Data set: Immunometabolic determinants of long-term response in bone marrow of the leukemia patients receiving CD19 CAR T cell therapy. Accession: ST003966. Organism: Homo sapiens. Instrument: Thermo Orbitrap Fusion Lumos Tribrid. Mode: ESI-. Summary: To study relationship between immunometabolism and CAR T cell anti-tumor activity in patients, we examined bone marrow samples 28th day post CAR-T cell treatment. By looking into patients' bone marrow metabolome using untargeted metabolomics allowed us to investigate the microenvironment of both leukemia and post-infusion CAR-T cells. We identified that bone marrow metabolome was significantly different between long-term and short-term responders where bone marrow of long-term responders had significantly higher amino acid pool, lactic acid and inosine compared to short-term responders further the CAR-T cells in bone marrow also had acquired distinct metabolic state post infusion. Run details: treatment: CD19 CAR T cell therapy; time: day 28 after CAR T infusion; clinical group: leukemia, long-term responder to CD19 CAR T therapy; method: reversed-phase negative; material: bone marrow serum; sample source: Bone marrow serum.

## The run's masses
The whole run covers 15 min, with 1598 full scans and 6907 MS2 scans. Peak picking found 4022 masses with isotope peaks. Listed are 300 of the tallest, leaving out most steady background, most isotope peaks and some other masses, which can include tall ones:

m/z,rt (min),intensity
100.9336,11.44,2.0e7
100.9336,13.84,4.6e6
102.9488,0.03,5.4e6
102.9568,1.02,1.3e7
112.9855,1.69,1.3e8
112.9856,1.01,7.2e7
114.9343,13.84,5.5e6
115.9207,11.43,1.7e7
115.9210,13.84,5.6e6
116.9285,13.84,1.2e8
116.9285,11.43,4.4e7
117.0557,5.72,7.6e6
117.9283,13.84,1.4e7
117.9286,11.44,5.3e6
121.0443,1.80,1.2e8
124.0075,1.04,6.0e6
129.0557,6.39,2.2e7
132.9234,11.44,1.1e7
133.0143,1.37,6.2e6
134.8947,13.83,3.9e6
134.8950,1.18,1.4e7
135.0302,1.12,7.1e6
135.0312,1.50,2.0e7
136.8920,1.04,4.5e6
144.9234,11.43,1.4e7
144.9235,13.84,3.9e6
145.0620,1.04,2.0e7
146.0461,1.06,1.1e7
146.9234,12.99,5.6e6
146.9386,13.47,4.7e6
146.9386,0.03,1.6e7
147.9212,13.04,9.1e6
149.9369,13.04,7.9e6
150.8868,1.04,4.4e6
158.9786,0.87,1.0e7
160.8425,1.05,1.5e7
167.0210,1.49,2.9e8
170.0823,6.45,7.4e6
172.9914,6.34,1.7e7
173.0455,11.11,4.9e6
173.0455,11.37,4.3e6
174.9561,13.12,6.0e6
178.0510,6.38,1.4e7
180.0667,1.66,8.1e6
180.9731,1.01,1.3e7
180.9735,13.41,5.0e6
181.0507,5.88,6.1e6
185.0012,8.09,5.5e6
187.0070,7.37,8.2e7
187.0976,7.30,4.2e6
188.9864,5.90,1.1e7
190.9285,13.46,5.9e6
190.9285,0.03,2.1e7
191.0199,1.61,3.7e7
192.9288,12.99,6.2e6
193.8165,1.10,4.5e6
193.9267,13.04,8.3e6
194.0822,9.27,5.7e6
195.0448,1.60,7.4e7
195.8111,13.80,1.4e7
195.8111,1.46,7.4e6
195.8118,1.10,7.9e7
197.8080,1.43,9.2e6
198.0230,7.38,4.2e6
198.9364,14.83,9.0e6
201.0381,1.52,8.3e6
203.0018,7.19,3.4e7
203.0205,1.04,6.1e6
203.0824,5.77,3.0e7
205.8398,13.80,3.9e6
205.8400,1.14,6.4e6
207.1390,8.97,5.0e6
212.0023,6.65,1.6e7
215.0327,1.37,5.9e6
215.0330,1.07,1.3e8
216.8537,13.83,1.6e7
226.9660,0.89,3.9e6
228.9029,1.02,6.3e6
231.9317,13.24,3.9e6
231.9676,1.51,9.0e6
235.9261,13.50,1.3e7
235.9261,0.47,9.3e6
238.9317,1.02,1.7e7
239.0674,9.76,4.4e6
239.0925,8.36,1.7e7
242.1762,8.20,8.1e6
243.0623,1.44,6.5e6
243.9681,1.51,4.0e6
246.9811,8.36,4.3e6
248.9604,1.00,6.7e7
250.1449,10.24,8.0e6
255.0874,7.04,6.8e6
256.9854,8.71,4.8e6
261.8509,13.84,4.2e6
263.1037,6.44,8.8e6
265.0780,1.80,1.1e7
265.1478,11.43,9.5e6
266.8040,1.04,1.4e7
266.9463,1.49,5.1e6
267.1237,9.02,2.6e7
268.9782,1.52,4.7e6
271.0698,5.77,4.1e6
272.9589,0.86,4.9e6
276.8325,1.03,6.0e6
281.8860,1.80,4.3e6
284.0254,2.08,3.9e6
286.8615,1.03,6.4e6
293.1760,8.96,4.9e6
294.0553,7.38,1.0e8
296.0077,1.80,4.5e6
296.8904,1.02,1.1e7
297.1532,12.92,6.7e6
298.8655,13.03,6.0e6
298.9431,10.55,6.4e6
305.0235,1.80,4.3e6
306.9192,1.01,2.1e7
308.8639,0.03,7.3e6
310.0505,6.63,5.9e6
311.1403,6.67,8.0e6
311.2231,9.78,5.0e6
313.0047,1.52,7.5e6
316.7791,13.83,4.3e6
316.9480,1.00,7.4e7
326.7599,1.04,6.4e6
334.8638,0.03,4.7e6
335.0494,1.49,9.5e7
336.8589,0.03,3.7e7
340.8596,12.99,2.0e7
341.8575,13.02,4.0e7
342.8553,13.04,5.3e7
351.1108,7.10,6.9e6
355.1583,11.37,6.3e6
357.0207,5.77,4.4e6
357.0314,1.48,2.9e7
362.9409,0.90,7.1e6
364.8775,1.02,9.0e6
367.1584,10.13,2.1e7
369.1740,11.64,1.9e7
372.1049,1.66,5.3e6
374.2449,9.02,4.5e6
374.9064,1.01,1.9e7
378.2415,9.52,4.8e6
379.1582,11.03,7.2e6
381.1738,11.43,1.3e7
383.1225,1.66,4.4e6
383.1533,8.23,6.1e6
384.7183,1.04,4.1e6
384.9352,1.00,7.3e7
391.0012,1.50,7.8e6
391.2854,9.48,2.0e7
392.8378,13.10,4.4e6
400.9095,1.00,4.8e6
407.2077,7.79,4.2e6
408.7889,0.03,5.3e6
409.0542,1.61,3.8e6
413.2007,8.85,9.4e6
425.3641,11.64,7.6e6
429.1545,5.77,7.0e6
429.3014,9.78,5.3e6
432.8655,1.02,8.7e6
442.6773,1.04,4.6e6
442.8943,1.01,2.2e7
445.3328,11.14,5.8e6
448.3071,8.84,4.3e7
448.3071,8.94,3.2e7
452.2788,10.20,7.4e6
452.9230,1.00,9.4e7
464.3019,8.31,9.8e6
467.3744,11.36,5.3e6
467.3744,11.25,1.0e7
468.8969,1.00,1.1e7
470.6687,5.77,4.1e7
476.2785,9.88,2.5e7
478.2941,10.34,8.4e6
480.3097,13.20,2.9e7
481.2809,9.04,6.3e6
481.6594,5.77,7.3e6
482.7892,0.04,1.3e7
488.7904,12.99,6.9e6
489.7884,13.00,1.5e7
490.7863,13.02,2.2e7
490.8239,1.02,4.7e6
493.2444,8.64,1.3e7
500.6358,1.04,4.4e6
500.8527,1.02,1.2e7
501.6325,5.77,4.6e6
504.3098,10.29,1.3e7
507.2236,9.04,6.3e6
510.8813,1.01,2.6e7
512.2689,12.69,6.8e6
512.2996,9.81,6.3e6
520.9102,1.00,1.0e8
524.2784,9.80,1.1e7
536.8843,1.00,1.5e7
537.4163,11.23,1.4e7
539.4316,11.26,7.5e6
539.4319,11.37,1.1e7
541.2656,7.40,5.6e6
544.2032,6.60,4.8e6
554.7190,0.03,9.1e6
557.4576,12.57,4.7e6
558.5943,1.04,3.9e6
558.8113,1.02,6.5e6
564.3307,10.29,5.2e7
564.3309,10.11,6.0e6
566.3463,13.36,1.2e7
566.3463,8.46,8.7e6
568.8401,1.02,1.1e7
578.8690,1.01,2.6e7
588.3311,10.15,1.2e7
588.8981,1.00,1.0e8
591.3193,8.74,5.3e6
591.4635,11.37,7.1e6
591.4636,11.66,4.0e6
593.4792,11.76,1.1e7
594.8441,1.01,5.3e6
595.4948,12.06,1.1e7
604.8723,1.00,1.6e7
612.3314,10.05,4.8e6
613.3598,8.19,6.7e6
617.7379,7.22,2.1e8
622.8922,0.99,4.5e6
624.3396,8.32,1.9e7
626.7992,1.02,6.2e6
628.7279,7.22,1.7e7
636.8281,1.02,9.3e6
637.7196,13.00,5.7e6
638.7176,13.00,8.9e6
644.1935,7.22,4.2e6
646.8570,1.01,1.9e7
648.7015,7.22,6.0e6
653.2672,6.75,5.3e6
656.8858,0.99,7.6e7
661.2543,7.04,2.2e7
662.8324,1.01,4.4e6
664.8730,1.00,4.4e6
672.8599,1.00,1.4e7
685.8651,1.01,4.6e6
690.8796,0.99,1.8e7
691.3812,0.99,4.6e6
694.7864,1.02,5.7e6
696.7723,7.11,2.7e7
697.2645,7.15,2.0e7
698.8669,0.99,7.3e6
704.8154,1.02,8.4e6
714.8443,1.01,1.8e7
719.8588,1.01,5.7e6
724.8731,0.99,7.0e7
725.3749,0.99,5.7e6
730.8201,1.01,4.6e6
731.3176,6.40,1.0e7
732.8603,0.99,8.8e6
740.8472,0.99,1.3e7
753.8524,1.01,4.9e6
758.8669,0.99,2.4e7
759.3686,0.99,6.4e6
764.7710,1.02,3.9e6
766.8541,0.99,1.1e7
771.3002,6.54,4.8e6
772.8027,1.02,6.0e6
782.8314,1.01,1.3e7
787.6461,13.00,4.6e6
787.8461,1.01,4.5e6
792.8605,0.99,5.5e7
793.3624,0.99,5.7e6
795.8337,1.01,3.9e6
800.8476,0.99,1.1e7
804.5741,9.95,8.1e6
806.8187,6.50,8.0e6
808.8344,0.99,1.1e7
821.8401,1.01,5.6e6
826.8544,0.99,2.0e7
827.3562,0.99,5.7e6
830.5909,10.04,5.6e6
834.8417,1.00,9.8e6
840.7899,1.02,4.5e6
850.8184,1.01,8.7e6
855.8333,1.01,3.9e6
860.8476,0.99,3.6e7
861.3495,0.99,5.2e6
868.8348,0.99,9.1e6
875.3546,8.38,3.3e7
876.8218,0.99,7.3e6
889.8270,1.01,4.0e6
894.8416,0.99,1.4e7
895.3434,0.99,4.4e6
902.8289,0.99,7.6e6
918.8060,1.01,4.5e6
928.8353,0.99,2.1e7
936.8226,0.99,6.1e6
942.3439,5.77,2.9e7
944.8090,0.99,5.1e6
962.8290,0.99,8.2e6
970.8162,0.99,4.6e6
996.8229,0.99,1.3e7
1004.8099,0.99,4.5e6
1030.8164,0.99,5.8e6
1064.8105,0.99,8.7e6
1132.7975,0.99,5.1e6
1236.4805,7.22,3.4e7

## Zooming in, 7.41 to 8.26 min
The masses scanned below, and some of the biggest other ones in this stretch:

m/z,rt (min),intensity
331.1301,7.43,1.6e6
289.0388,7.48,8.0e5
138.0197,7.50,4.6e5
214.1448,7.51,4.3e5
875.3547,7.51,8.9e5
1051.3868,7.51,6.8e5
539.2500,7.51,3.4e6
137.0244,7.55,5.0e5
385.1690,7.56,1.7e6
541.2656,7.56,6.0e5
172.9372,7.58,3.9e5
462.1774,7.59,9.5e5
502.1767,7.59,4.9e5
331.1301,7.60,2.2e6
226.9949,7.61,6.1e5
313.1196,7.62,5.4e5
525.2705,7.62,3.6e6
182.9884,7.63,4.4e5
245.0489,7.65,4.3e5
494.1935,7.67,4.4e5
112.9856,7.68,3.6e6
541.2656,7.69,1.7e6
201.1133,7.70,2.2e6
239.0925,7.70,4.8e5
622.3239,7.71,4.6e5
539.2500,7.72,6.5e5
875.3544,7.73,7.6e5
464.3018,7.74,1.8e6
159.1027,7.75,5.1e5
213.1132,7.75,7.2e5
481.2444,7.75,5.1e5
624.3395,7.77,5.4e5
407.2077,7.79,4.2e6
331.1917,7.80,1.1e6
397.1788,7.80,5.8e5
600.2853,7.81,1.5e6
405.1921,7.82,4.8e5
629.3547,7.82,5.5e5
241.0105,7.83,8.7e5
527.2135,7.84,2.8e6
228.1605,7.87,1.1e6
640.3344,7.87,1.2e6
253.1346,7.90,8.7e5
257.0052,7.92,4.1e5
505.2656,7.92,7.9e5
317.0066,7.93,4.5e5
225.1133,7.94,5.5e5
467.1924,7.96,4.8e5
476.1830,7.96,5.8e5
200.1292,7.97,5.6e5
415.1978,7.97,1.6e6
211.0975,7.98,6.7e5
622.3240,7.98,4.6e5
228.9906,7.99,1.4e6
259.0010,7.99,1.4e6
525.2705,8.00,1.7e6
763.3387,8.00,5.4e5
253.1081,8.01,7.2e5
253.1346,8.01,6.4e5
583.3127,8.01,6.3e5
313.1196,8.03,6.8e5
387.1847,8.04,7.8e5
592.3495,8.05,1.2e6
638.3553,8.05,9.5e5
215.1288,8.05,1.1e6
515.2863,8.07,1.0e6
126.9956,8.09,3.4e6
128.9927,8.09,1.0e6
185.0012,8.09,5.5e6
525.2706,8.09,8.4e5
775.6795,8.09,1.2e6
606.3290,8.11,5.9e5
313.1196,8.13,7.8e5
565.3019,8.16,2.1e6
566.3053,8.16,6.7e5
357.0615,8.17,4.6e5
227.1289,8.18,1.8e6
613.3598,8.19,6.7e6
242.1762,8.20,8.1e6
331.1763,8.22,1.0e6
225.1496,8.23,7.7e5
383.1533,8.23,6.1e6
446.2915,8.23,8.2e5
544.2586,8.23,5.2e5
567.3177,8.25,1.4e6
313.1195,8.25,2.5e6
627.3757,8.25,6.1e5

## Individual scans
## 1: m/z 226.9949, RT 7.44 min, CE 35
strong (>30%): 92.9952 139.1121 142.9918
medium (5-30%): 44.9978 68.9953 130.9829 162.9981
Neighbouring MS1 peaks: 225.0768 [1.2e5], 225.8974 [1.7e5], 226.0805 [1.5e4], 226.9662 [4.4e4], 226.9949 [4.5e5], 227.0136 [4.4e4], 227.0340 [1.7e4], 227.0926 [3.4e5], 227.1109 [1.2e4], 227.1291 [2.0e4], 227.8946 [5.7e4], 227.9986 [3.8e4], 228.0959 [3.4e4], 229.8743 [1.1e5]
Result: The ion is C5H2F7O2-. Estimated probability 0.97.
Peak assignments:
44.9978 CHO2-
68.9953 CF3-
92.9952 C3F3-
142.9918 C4F5- (CH2F2O2 lost)
162.9981 C4HF6- (CHFO2 lost)

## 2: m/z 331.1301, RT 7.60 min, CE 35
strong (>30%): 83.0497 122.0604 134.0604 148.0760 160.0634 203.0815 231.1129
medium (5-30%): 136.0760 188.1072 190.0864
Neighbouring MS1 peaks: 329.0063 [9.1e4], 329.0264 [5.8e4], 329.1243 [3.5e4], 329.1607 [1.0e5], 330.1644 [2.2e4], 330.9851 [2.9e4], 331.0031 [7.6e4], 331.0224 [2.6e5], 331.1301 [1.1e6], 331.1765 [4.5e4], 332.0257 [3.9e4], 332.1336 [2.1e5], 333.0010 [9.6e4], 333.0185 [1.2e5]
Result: Ion C17H19N2O5-, likely [M-H]- of C17H20N2O5; structure open. Estimated probability 0.77.
Peak assignments:
83.0497 C5H7O-
122.0604 C7H8NO-
134.0604 C8H8NO-
136.0760 C8H10NO-
148.0760 C9H10NO-
160.0634 C9H8N2O-•
188.1072 C12H14NO-
190.0864 C11H12NO2-
203.0815 C11H11N2O2-
231.1129 C13H15N2O2-

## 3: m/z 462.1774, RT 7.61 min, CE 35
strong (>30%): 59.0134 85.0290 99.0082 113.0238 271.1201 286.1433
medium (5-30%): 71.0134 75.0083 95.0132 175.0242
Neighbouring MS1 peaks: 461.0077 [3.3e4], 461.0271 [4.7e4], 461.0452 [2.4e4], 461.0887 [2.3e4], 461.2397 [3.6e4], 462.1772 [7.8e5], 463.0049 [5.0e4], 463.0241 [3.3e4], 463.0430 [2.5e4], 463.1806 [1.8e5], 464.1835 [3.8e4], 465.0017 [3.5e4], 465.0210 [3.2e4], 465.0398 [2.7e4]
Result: Ion C23H28NO9-, likely [M-H]- of C23H29NO9; structure open. Estimated probability 0.94.
Peak assignments:
59.0134 C2H3O2-
71.0134 C3H3O2-
75.0083 C2H3O3-
85.0290 C4H5O2-
95.0132 C5H3O2-
99.0082 C4H3O3-
113.0238 C5H5O3-
175.0242 C6H7O6-
271.1201 C16H17NO3-•
286.1433 C17H20NO3-

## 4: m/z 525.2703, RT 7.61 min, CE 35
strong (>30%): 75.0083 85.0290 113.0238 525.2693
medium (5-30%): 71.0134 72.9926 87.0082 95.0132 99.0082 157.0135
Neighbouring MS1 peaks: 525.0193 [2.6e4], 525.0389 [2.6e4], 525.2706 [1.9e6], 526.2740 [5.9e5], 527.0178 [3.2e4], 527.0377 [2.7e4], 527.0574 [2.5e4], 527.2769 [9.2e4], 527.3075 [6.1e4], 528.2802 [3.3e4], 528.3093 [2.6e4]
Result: Ion C27H41O10-, likely [M-H]- of C27H42O10; structure open. Estimated probability 0.83.
Peak assignments:
71.0134 C3H3O2-
72.9926 C2HO3-
75.0083 C2H3O3-
85.0290 C4H5O2-
87.0082 C3H3O3-
95.0132 C5H3O2-
99.0082 C4H3O3-
113.0238 C5H5O3-
157.0135 C6H5O5-
525.2693 precursor

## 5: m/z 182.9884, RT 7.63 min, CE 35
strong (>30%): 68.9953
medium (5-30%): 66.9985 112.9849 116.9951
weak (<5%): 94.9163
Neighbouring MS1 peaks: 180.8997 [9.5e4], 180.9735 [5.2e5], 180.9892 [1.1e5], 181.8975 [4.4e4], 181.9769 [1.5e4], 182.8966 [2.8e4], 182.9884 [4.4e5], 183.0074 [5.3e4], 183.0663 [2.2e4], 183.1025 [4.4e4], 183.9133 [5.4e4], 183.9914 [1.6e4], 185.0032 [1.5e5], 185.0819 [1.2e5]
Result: The ion is C3HF6O2-. Estimated probability 0.92.
Peak assignments:
68.9953 CF3-
112.9849 C2F3O2- (CHF3 lost)

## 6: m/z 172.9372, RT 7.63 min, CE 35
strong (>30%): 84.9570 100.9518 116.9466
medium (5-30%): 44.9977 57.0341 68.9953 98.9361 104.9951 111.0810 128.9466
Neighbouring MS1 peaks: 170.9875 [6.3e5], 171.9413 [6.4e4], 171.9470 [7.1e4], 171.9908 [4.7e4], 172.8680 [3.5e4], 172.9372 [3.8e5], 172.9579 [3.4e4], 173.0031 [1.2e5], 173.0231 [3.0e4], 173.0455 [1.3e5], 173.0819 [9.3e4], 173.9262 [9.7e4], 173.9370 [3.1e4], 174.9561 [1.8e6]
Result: Likely inorganic or metal-containing ion. Estimated probability 0.80. The spectrum may be mixed.

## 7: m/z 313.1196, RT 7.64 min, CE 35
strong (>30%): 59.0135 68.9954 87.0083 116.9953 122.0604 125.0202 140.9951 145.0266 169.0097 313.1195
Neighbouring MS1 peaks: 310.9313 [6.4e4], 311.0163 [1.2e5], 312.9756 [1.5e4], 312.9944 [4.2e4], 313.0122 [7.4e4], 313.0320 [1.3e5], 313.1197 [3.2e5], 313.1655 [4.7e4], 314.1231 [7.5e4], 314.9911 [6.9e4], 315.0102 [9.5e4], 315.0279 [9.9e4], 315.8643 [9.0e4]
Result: The ion is C17H17N2O4-. This scan alone may not settle the call. The spectrum may be mixed.

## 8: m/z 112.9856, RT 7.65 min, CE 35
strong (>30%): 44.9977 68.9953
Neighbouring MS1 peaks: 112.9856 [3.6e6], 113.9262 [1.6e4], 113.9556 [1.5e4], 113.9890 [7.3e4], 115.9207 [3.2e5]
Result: The ion is C2F3O2-. Estimated probability 0.98. Likely class: Carboxylic acids and derivatives. May be an in-source fragment.
Peak assignments:
68.9953 CF3- (CO2 lost)

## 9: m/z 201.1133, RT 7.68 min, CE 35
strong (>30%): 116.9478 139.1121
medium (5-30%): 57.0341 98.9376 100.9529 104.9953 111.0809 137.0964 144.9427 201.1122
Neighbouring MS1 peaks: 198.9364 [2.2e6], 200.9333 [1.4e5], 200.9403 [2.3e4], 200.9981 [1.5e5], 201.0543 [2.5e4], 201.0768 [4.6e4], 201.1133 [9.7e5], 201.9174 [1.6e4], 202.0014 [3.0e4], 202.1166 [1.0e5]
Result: Ion C10H17O4-, likely [M-H]- of C10H18O4; structure open. Estimated probability 0.97. Likely class: Fatty Acyls.
Peak assignments:
57.0341 C3H5O-
111.0809 C7H11O- (C3H6O3 lost)
137.0964 C9H13O- (CH2O2 + H2O lost)
139.1121 C9H15O- (CH2O3 lost)
201.1122 precursor

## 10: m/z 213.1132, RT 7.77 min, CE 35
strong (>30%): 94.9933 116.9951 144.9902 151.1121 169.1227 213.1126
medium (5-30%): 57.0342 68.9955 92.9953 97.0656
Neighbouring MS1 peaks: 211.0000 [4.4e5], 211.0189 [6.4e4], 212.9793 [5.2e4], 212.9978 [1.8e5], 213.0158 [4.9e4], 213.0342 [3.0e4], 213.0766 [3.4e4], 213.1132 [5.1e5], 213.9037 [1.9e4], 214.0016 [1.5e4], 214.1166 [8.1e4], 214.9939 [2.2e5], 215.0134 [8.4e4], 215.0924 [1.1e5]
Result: Ion C11H17O4-, likely [M-H]- of C11H18O4; structure open.

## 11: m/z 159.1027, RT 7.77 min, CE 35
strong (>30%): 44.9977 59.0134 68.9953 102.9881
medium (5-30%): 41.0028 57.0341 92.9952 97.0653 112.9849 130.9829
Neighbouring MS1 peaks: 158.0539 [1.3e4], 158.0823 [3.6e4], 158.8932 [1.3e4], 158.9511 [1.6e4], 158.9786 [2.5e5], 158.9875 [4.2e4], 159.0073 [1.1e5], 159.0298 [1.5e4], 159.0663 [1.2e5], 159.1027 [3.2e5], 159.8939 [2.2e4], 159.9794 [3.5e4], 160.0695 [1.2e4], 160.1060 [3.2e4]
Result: Ion C8H15O3-, likely [M-H]- of C8H16O3; structure open. Some main peaks are unassigned, so the spectrum may be mixed. The spectrum may be mixed.

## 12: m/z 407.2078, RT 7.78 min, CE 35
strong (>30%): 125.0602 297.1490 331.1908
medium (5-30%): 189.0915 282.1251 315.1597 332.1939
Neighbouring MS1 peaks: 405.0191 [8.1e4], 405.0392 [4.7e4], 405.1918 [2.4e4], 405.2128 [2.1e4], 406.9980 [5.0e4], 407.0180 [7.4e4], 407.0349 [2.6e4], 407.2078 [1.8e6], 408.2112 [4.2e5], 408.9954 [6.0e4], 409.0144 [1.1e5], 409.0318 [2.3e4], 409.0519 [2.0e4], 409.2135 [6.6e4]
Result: [M+HCOO]- of Hydrocortisone (C21H30O5); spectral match. C1(=O)C=C2CCC3C(C(O)CC4(C)C3CCC4(O)C(=O)CO)C2(C)CC1.
Peak assignments:
125.0602 C7H9O2-
189.0915 C12H13O2-

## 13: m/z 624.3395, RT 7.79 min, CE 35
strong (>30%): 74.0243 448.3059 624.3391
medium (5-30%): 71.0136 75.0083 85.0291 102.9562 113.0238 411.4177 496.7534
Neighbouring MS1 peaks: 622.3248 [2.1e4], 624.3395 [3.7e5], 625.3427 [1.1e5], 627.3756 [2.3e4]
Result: Ion C32H50NO11-, likely [M-H]- of C32H51NO11; structure open. Estimated probability 0.95.
Peak assignments:
71.0136 C3H3O2-
74.0243 C2H4NO2-
75.0083 C2H3O3-
85.0291 C4H5O2-
113.0238 C5H5O3-
624.3391 precursor
Chance of each structure for C32H51NO11 [M-H]-:
Glycochenodeoxycholic acid 3-glucuronide, CC(CCC(=O)NCC(=O)O)C1CCC2C3C(O)CC4CC(OC5OC(C(=O)O)C(O)C(O)C5O)CCC4(C)C3CCC12C, p=18%
CC(CCC(=O)NCC(=O)O)C1CCC2C3CCC4CC(OC5OC(C(=O)O)C(O)C(O)C5O)CCC4(C)C3CC(O)C12C (in silico), p=4%
none of these, p=78%

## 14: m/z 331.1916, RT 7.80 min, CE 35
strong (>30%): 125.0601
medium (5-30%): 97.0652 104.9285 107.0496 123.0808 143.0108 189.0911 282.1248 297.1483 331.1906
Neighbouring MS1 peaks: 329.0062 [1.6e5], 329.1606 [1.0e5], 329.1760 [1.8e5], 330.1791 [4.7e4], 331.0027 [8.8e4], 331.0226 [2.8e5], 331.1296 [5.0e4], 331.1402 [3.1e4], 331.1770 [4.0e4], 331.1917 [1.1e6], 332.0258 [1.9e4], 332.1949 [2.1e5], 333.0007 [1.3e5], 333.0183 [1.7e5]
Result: The ion is C20H27O4-. Estimated probability 0.99.
Peak assignments:
97.0652 C6H9O-
107.0496 C7H7O-
123.0808 C8H11O-
125.0601 C7H9O2-
189.0911 C12H13O2-
297.1483 C19H21O3-
331.1906 precursor

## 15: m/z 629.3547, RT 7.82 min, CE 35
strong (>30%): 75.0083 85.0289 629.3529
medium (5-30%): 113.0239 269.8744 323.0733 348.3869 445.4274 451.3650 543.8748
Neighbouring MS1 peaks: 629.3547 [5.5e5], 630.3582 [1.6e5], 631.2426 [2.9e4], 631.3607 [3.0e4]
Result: Formula: undetermined. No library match.

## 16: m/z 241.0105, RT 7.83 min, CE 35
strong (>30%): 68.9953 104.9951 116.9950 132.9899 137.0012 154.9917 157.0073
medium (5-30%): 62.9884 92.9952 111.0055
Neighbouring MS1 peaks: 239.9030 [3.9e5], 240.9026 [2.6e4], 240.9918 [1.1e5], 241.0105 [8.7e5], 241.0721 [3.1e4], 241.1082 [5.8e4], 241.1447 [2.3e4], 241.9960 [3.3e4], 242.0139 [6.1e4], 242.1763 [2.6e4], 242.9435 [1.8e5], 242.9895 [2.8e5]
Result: The ion is C6H4F7O2-. Estimated probability 1.00.
Peak assignments:
62.9884 CFO2-
68.9953 CF3-
92.9952 C3F3-
104.9951 C4F3-
116.9950 C5F3-
137.0012 C5HF4-
154.9917 C5F5-
157.0073 C5H2F5- (CH2F2O2 lost)

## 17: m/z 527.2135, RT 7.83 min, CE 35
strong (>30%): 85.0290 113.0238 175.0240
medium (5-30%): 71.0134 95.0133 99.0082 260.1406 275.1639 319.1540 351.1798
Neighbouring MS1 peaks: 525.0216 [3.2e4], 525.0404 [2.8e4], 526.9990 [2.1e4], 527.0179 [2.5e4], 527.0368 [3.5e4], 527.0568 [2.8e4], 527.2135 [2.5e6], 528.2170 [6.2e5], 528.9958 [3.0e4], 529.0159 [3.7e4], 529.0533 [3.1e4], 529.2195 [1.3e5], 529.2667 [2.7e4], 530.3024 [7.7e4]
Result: Ion C25H35O12-, likely [M-H]- of C25H36O12; structure open. Estimated probability 0.99.
Peak assignments:
71.0134 C3H3O2-
85.0290 C4H5O2-
95.0133 C5H3O2-
99.0082 C4H3O3-
113.0238 C5H5O3-
175.0240 C6H7O6-
260.1406 C16H20O3-•
275.1639 C17H23O3-
319.1540 C18H23O5-
351.1798 C19H27O6-

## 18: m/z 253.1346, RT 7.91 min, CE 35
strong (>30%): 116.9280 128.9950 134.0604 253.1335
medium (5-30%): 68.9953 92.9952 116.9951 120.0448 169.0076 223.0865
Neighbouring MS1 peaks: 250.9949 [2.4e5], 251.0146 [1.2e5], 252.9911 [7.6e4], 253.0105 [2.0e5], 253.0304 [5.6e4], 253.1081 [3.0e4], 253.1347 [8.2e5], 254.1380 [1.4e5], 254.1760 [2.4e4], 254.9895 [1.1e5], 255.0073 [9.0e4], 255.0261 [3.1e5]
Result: The ion is C16H17N2O-.

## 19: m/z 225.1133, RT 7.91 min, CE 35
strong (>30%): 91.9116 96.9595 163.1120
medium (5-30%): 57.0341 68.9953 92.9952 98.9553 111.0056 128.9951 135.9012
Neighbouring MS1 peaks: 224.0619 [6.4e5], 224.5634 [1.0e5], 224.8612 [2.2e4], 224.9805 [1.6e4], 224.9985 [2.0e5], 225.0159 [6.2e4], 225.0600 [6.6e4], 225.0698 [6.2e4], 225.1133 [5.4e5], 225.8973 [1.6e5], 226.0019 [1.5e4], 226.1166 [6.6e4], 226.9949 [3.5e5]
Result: Ion C12H17O4-, likely [M-H]- of C12H18O4; structure open. Some main peaks are unassigned, so the spectrum may be mixed. The spectrum may be mixed.

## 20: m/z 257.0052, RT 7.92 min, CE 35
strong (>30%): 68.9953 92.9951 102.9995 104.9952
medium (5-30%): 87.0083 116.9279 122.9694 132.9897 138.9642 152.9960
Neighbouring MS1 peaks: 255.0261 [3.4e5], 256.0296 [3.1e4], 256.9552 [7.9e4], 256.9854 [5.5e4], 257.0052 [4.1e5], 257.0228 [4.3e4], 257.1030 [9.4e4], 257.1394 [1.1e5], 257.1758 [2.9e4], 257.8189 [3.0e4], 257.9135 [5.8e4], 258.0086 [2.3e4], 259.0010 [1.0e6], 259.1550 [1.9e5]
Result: Tentative composition C6H4F7O3-. Estimated probability 0.63.
Peak assignments:
68.9953 CF3-
87.0083 C3H3O3-
92.9951 C3F3-
102.9995 C4HF2O-
104.9952 C4F3-
132.9897 C5F3O-
152.9960 C5HF4O-

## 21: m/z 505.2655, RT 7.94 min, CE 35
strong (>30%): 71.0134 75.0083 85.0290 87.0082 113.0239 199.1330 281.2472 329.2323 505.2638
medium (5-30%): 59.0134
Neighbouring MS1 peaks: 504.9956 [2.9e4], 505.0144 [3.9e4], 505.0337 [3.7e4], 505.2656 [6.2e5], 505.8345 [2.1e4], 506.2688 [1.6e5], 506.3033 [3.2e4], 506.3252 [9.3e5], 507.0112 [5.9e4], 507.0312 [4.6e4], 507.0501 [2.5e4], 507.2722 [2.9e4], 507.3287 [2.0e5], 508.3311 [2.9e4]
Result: The ion is C24H41O11-. Estimated probability 0.97.
Peak assignments:
59.0134 C2H3O2-
71.0134 C3H3O2-
75.0083 C2H3O3-
85.0290 C4H5O2-
87.0082 C3H3O3-
113.0239 C5H5O3-
199.1330 C11H19O3-
281.2472 C18H33O2-
329.2323 C18H33O5-
505.2638 precursor

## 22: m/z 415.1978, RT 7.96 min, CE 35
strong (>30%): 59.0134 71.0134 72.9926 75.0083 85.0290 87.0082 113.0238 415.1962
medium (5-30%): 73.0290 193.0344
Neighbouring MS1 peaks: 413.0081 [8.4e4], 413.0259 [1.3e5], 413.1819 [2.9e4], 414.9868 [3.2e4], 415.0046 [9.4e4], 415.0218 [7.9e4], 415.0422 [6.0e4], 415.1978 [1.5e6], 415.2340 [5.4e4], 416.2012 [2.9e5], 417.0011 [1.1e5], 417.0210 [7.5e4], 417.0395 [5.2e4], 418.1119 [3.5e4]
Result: Ion C20H31O9-, likely [M-H]- of C20H32O9; structure open. Estimated probability 0.97.
Peak assignments:
59.0134 C2H3O2-
71.0134 C3H3O2-
72.9926 C2HO3-
73.0290 C3H5O2-
75.0083 C2H3O3-
85.0290 C4H5O2-
87.0082 C3H3O3-
113.0238 C5H5O3-
193.0344 C6H9O7-
415.1962 precursor

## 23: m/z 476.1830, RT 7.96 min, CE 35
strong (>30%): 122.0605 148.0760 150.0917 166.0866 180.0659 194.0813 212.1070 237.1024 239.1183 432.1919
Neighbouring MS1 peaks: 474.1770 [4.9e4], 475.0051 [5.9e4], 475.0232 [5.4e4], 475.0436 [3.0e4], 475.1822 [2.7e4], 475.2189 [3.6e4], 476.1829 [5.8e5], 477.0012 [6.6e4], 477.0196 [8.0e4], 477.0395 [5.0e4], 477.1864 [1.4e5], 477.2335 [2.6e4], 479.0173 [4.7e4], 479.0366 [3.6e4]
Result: Tentative composition C26H26N3O6-. This ion alone may not settle the call. Estimated probability 0.67.
Peak assignments:
122.0605 C7H8NO-
148.0760 C9H10NO-
150.0917 C9H12NO-
166.0866 C9H12NO2-
180.0659 C9H10NO3-
194.0813 C10H12NO3-
212.1070 C14H14NO-
237.1024 C15H13N2O-
239.1183 C15H15N2O-

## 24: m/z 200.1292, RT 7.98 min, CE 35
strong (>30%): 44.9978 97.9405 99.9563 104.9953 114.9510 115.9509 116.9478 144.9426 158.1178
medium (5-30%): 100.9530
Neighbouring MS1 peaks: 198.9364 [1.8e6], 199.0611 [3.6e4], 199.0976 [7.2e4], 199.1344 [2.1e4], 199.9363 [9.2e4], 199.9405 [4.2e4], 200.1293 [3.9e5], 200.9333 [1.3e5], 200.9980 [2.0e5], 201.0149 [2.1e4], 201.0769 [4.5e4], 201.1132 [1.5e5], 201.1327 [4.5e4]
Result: Ion C10H18NO3-, likely [M-H]- of C10H19NO3; structure open. Some main peaks are unassigned, so the spectrum may be mixed.

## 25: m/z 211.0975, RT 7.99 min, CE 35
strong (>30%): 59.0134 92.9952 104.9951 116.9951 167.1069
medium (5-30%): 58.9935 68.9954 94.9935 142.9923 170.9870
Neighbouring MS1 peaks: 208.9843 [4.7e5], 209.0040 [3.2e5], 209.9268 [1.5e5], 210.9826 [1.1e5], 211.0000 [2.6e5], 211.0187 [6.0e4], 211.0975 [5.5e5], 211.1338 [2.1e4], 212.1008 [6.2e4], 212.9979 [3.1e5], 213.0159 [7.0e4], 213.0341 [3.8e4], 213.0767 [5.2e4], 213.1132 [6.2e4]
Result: Ion C11H15O4-, likely [M-H]- of C11H16O4; structure open. Some main peaks are unassigned, so the spectrum may be mixed.

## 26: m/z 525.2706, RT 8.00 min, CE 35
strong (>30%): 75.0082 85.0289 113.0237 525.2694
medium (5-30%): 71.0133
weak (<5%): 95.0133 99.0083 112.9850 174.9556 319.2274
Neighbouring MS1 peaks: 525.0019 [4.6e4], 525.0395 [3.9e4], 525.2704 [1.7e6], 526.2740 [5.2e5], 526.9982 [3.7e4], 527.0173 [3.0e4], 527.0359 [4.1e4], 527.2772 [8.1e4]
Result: Ion C27H41O10-, likely [M-H]- of C27H42O10; structure open. Estimated probability 0.83.
Peak assignments:
71.0133 C3H3O2-
75.0082 C2H3O3-
85.0289 C4H5O2-
95.0133 C5H3O2-
99.0083 C4H3O3-
113.0237 C5H5O3-
525.2694 precursor

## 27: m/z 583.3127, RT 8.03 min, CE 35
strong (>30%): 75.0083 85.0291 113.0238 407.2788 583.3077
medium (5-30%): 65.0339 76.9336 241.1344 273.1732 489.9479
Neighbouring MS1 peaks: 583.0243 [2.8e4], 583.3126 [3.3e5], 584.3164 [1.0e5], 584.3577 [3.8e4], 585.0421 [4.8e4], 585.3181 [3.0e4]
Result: [M-H]- of C30H48O11; a weak lead is CC(CCC(=O)O)C1CCC2C3C(OC4OC(C(=O)O)C(O)C(O)C4O)C(O)C4CC(O)CCC4(C)C3CCC12C or something close to it. Estimated probability 0.50.
Peak assignments:
75.0083 C2H3O3-
85.0291 C4H5O2-
113.0238 C5H5O3-
407.2788 C24H39O5-
583.3077 precursor
Chance of each structure for C30H48O11 [M-H]-:
CC(CCC(=O)O)C1CCC2C3C(OC4OC(C(=O)O)C(O)C(O)C4O)C(O)C4CC(O)CCC4(C)C3CCC12C, p=14%
Cholic acid glucuronide, CC(CCC(=O)O)C1CCC2C3C(O)CC4CC(OC5OC(C(=O)O)C(O)C(O)C5O)CCC4(C)C3CC(O)C12C, p=5%
hyocholate 6-O-(beta-glucuronate), CC(CCC(=O)O)C1CCC2C3C(O)C(OC4OC(C(=O)O)C(O)C(O)C4O)C4CC(O)CCC4(C)C3CCC12C, p=4%
hyocholoyl-24-O-(beta-glucuronate), CC(CCC(=O)OC1OC(C(=O)O)C(O)C(O)C1O)C1CCC2C3C(O)C(O)C4CC(O)CCC4(C)C3CCC12C, p=4%
none of these, p=73%

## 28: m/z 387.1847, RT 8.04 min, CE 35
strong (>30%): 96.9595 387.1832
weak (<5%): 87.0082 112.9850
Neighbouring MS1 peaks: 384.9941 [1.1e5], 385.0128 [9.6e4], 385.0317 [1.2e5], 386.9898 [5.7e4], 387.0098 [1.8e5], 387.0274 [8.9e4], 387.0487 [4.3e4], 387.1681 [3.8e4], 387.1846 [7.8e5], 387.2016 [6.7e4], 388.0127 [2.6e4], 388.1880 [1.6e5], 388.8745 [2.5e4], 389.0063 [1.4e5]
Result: Ion C19H31O6S-, likely [M-H]- of C19H32O6S; structure open. Estimated probability 0.95.
Peak assignments:
87.0082 C3H3O3-
96.9595 HO4S-
387.1832 precursor

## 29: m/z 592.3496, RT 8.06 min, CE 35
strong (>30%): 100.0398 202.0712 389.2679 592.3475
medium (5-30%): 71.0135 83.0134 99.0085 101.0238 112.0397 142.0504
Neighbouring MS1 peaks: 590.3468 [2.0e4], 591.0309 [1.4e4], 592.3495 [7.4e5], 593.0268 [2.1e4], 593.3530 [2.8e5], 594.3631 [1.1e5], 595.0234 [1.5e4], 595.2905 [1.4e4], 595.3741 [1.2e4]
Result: The ion is C32H50NO9-. Estimated probability 0.99.
Peak assignments:
71.0135 C3H3O2-
83.0134 C4H3O2-
99.0085 C4H3O3-
100.0398 C4H6NO2-
101.0238 C4H5O3-
112.0397 C5H6NO2-
142.0504 C6H8NO3-
202.0712 C8H12NO5-
389.2679 C24H37O4-
592.3475 precursor

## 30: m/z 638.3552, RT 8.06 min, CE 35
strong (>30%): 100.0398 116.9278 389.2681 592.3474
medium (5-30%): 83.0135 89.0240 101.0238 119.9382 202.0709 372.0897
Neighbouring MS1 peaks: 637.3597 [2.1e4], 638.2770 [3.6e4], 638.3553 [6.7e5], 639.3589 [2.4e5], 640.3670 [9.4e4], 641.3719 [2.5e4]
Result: The ion is C33H52NO11-. Estimated probability 0.99. Likely class: Steroids and steroid derivatives.
Peak assignments:
83.0135 C4H3O2-
89.0240 C3H5O3-
100.0398 C4H6NO2-
101.0238 C4H5O3-
202.0709 C8H12NO5-
389.2681 C24H37O4-
592.3474 C32H50NO9- (CH2O2 lost)

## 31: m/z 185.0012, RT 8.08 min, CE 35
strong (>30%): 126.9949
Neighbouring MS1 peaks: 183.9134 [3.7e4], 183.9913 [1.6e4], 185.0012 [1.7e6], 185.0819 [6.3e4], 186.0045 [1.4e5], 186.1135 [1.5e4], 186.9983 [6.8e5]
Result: Likely 4-Chlorophenoxyacetic Acid, O=C(O)COc1ccc(Cl)cc1 (C8H7ClO3, [M-H]-). Estimated probability 0.71.
Peak assignments:
126.9949 C6H4ClO- (piece *Oc1ccc(Cl)cc1)
Chance of each structure for C8H7ClO3 [M-H]-:
4-Chlorophenoxyacetic Acid, O=C(O)COc1ccc(Cl)cc1, p=71%
2-chlorophenoxyacetic acid, O=C(O)COc1ccccc1Cl, p=6%
3-Chlorophenoxyacetic acid, O=C(O)COc1cccc(Cl)c1, p=4%
none of these, p=19%

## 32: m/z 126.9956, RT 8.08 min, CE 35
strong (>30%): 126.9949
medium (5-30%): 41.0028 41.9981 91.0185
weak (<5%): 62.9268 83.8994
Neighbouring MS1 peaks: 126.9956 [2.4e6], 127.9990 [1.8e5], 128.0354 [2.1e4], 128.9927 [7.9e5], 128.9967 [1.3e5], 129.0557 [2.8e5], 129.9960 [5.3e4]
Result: Comes out with scan 31, whose fragments include this mass, so it may be a piece formed before the scan. Without that clue: Ion C6H4ClO-, likely [M-H]- of C6H5ClO; structure open. Estimated probability 0.78.
Peak assignments:
41.0028 C2HO- (C4H3Cl lost)
126.9949 precursor
Chance of each structure for C6H5ClO [M-H]-:
2-Chlorophenol, Oc1ccccc1Cl, p=39%
4-Chlorophenol, Oc1ccc(Cl)cc1, p=25%
3-Chlorophenol, Oc1cccc(Cl)c1, p=23%
none of these, p=13%

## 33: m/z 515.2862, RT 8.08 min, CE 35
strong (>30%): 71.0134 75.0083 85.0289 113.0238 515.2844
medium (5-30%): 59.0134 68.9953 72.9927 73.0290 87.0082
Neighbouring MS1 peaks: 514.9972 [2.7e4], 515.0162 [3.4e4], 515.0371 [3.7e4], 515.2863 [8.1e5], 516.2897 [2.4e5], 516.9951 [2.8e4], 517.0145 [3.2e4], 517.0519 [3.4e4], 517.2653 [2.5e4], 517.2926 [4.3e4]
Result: The ion is C26H43O10-. Estimated probability 0.99.
Peak assignments:
59.0134 C2H3O2-
71.0134 C3H3O2-
72.9927 C2HO3-
73.0290 C3H5O2-
75.0083 C2H3O3-
85.0289 C4H5O2-
87.0082 C3H3O3-
113.0238 C5H5O3-
515.2844 precursor

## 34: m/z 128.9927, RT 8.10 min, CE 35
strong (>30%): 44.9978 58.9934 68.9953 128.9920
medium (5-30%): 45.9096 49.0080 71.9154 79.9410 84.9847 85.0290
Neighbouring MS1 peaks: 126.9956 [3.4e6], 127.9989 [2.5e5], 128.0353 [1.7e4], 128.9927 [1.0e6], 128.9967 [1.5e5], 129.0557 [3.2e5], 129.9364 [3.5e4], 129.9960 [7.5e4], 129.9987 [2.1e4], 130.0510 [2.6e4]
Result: Tentative composition C6H4ClO-. What was isolated is the M+2 isotope of that ion.

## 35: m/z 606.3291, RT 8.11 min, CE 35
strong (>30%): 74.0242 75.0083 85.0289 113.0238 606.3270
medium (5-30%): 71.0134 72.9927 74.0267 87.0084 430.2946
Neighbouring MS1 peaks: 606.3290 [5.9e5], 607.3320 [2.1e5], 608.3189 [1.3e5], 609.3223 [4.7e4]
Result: Ion C32H48NO10-, likely [M-H]- of C32H49NO10; structure open. Estimated probability 0.92.
Peak assignments:
71.0134 C3H3O2-
72.9927 C2HO3-
74.0242 C2H4NO2-
75.0083 C2H3O3-
85.0289 C4H5O2-
87.0084 C3H3O3-
113.0238 C5H5O3-
430.2946 C26H40NO4-
606.3270 precursor
Chance of each structure for C32H49NO10 [M-H]-:
CC(CCC(=O)NCC(=O)O)C1CCC2C3CC=C4CC(OC5OC(C(=O)O)C(O)C(O)C5O)CCC4(C)C3CCC12C (in silico), p=17%
none of these, p=83%

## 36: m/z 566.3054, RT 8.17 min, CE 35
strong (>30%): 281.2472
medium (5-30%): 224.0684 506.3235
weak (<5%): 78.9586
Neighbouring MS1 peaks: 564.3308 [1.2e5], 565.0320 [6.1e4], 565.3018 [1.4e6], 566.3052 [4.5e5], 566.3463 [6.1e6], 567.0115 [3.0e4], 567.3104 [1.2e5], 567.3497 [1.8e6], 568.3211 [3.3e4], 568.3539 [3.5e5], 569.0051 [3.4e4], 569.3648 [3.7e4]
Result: Ion C30H45O10-, likely [M-H]- of C30H46O10; structure open. What was isolated is the M+1 isotope of that ion. Estimated probability 0.89. The spectrum may be mixed.

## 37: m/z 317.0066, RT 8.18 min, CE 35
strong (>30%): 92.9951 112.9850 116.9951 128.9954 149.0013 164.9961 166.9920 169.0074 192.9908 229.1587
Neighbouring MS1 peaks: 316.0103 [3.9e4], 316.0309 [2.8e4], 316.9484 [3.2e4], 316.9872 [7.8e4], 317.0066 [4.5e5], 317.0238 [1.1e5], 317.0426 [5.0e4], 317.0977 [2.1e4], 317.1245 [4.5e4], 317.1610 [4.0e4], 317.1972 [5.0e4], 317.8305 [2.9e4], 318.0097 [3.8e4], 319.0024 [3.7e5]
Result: Candidate ion formulas, none certain: C10H5F3N4O3P-, score 0.30. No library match.

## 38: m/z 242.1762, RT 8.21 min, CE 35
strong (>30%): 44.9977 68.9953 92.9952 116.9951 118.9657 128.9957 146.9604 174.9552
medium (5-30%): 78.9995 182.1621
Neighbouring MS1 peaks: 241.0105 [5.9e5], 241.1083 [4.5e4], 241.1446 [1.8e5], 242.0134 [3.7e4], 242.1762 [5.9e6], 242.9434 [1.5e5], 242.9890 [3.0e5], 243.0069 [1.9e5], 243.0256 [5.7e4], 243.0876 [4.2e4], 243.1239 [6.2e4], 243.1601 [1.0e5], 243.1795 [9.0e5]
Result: The ion is C13H24NO3-. This scan alone may not settle the call. Some main peaks are unassigned, so the spectrum may be mixed.

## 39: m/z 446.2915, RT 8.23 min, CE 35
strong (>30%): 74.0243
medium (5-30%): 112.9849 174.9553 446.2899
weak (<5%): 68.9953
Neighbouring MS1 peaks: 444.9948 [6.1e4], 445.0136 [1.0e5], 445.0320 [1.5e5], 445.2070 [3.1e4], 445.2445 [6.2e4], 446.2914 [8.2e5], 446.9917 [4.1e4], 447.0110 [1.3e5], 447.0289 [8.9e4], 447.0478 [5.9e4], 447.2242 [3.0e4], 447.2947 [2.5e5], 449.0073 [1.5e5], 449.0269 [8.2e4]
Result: Ion C26H40NO5-, likely [M-H]- of C26H41NO5; structure open. Estimated probability 0.71.
Peak assignments:
74.0243 C2H4NO2-
446.2899 precursor

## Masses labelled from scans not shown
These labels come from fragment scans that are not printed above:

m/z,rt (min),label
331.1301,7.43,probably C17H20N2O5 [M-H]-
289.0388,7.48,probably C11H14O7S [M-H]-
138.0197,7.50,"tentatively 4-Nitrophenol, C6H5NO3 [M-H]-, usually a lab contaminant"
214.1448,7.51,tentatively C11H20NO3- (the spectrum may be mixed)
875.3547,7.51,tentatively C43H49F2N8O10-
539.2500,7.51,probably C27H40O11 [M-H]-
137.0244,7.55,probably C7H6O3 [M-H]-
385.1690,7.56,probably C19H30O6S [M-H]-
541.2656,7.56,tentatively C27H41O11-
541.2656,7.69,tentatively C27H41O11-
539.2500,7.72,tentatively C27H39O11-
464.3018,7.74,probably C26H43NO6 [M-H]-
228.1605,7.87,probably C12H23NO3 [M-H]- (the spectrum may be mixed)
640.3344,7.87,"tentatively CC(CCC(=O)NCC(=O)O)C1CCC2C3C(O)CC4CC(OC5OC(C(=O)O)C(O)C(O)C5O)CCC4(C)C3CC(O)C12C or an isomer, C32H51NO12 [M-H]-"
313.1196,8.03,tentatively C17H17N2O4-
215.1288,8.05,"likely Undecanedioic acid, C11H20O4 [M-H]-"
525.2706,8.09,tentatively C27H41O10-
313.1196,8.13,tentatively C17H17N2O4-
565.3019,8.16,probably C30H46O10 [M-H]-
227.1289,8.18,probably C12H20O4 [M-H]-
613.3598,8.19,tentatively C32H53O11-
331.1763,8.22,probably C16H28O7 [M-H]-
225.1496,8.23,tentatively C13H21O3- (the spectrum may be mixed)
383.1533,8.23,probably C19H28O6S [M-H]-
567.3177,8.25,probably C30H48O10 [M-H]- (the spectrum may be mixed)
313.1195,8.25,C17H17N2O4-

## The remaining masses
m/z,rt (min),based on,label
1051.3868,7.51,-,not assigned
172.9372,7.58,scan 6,probably an inorganic or metal-containing ion
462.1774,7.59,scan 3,probably C23H29NO9 [M-H]-
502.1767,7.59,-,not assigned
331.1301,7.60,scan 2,probably C17H20N2O5 [M-H]-
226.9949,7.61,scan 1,C5H2F7O2-
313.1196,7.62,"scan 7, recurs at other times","probably C17H17N2O4- (the spectrum may be mixed) (perhaps background, or a peak's tail)"
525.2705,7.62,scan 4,probably C27H42O10 [M-H]-
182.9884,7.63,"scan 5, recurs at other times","C3HF6O2- (perhaps background, or a peak's tail)"
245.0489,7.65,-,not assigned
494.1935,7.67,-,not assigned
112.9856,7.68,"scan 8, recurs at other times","C2F3O2- (perhaps background, or a peak's tail)"
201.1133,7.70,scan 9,probably C10H18O4 [M-H]-
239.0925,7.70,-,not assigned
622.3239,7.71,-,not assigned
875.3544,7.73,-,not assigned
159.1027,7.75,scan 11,probably C8H16O3 [M-H]- (the spectrum may be mixed)
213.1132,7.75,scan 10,probably C11H18O4 [M-H]-
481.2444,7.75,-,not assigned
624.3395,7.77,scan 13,probably C32H51NO11 [M-H]-
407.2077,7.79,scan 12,"putatively Hydrocortisone, C21H30O5 [M+HCOO]-"
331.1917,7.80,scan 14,C20H27O4-
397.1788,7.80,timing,probably [M+Cl]- of the molecule that gives 407.2077 (putatively Hydrocortisone)
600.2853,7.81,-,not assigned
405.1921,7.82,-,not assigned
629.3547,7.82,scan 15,not assigned
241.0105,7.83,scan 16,C6H4F7O2-
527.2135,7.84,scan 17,probably C25H36O12 [M-H]-
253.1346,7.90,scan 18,probably C16H17N2O-
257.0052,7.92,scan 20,tentatively C6H4F7O3-
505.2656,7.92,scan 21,C24H41O11-
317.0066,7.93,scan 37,not assigned
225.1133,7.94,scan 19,probably C12H18O4 [M-H]- (the spectrum may be mixed)
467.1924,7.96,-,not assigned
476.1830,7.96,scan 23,tentatively C26H26N3O6-
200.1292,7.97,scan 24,probably C10H19NO3 [M-H]- (the spectrum may be mixed)
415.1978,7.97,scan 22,probably C20H32O9 [M-H]-
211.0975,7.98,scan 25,probably C11H16O4 [M-H]- (the spectrum may be mixed)
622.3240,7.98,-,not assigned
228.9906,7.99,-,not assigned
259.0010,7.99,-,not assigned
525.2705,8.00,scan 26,probably C27H42O10 [M-H]-
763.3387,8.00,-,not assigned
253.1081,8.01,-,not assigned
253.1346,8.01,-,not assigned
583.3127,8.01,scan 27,"tentatively CC(CCC(=O)O)C1CCC2C3C(OC4OC(C(=O)O)C(O)C(O)C4O)C(O)C4CC(O)CCC4(C)C3CCC12C or an isomer, C30H48O11 [M-H]-"
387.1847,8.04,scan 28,probably C19H32O6S [M-H]-
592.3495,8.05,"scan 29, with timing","C32H50NO9-, probably an in-source fragment of the molecule that gives 638.3553 (C33H52NO11-)"
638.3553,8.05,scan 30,C33H52NO11-
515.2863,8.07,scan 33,C26H43O10-
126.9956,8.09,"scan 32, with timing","C6H4ClO-, probably an in-source fragment of the molecule that gives 185.0012 (likely 4-Chlorophenoxyacetic Acid)"
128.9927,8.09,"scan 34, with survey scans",probably an isotope peak of 126.9956
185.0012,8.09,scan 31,"likely 4-Chlorophenoxyacetic Acid, C8H7ClO3 [M-H]-"
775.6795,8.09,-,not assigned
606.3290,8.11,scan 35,probably C32H49NO10 [M-H]-
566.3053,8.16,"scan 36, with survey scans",probably an isotope peak of 565.3019
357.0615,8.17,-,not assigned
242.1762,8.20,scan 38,probably C13H24NO3- (the spectrum may be mixed)
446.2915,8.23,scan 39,probably C26H41NO5 [M-H]-
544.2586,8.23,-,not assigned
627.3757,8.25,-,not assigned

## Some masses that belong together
- At 7.79 min, 2 masses probably come from one molecule, putatively Hydrocortisone (C21H30O5): 407.2077 [M+HCOO]- and 397.1788 [M+Cl]-.
- At 8.09 min, 2 masses probably come from one molecule, likely 4-Chlorophenoxyacetic Acid (C8H7ClO3): 185.0012 [M-H]- and 126.9956 fragment.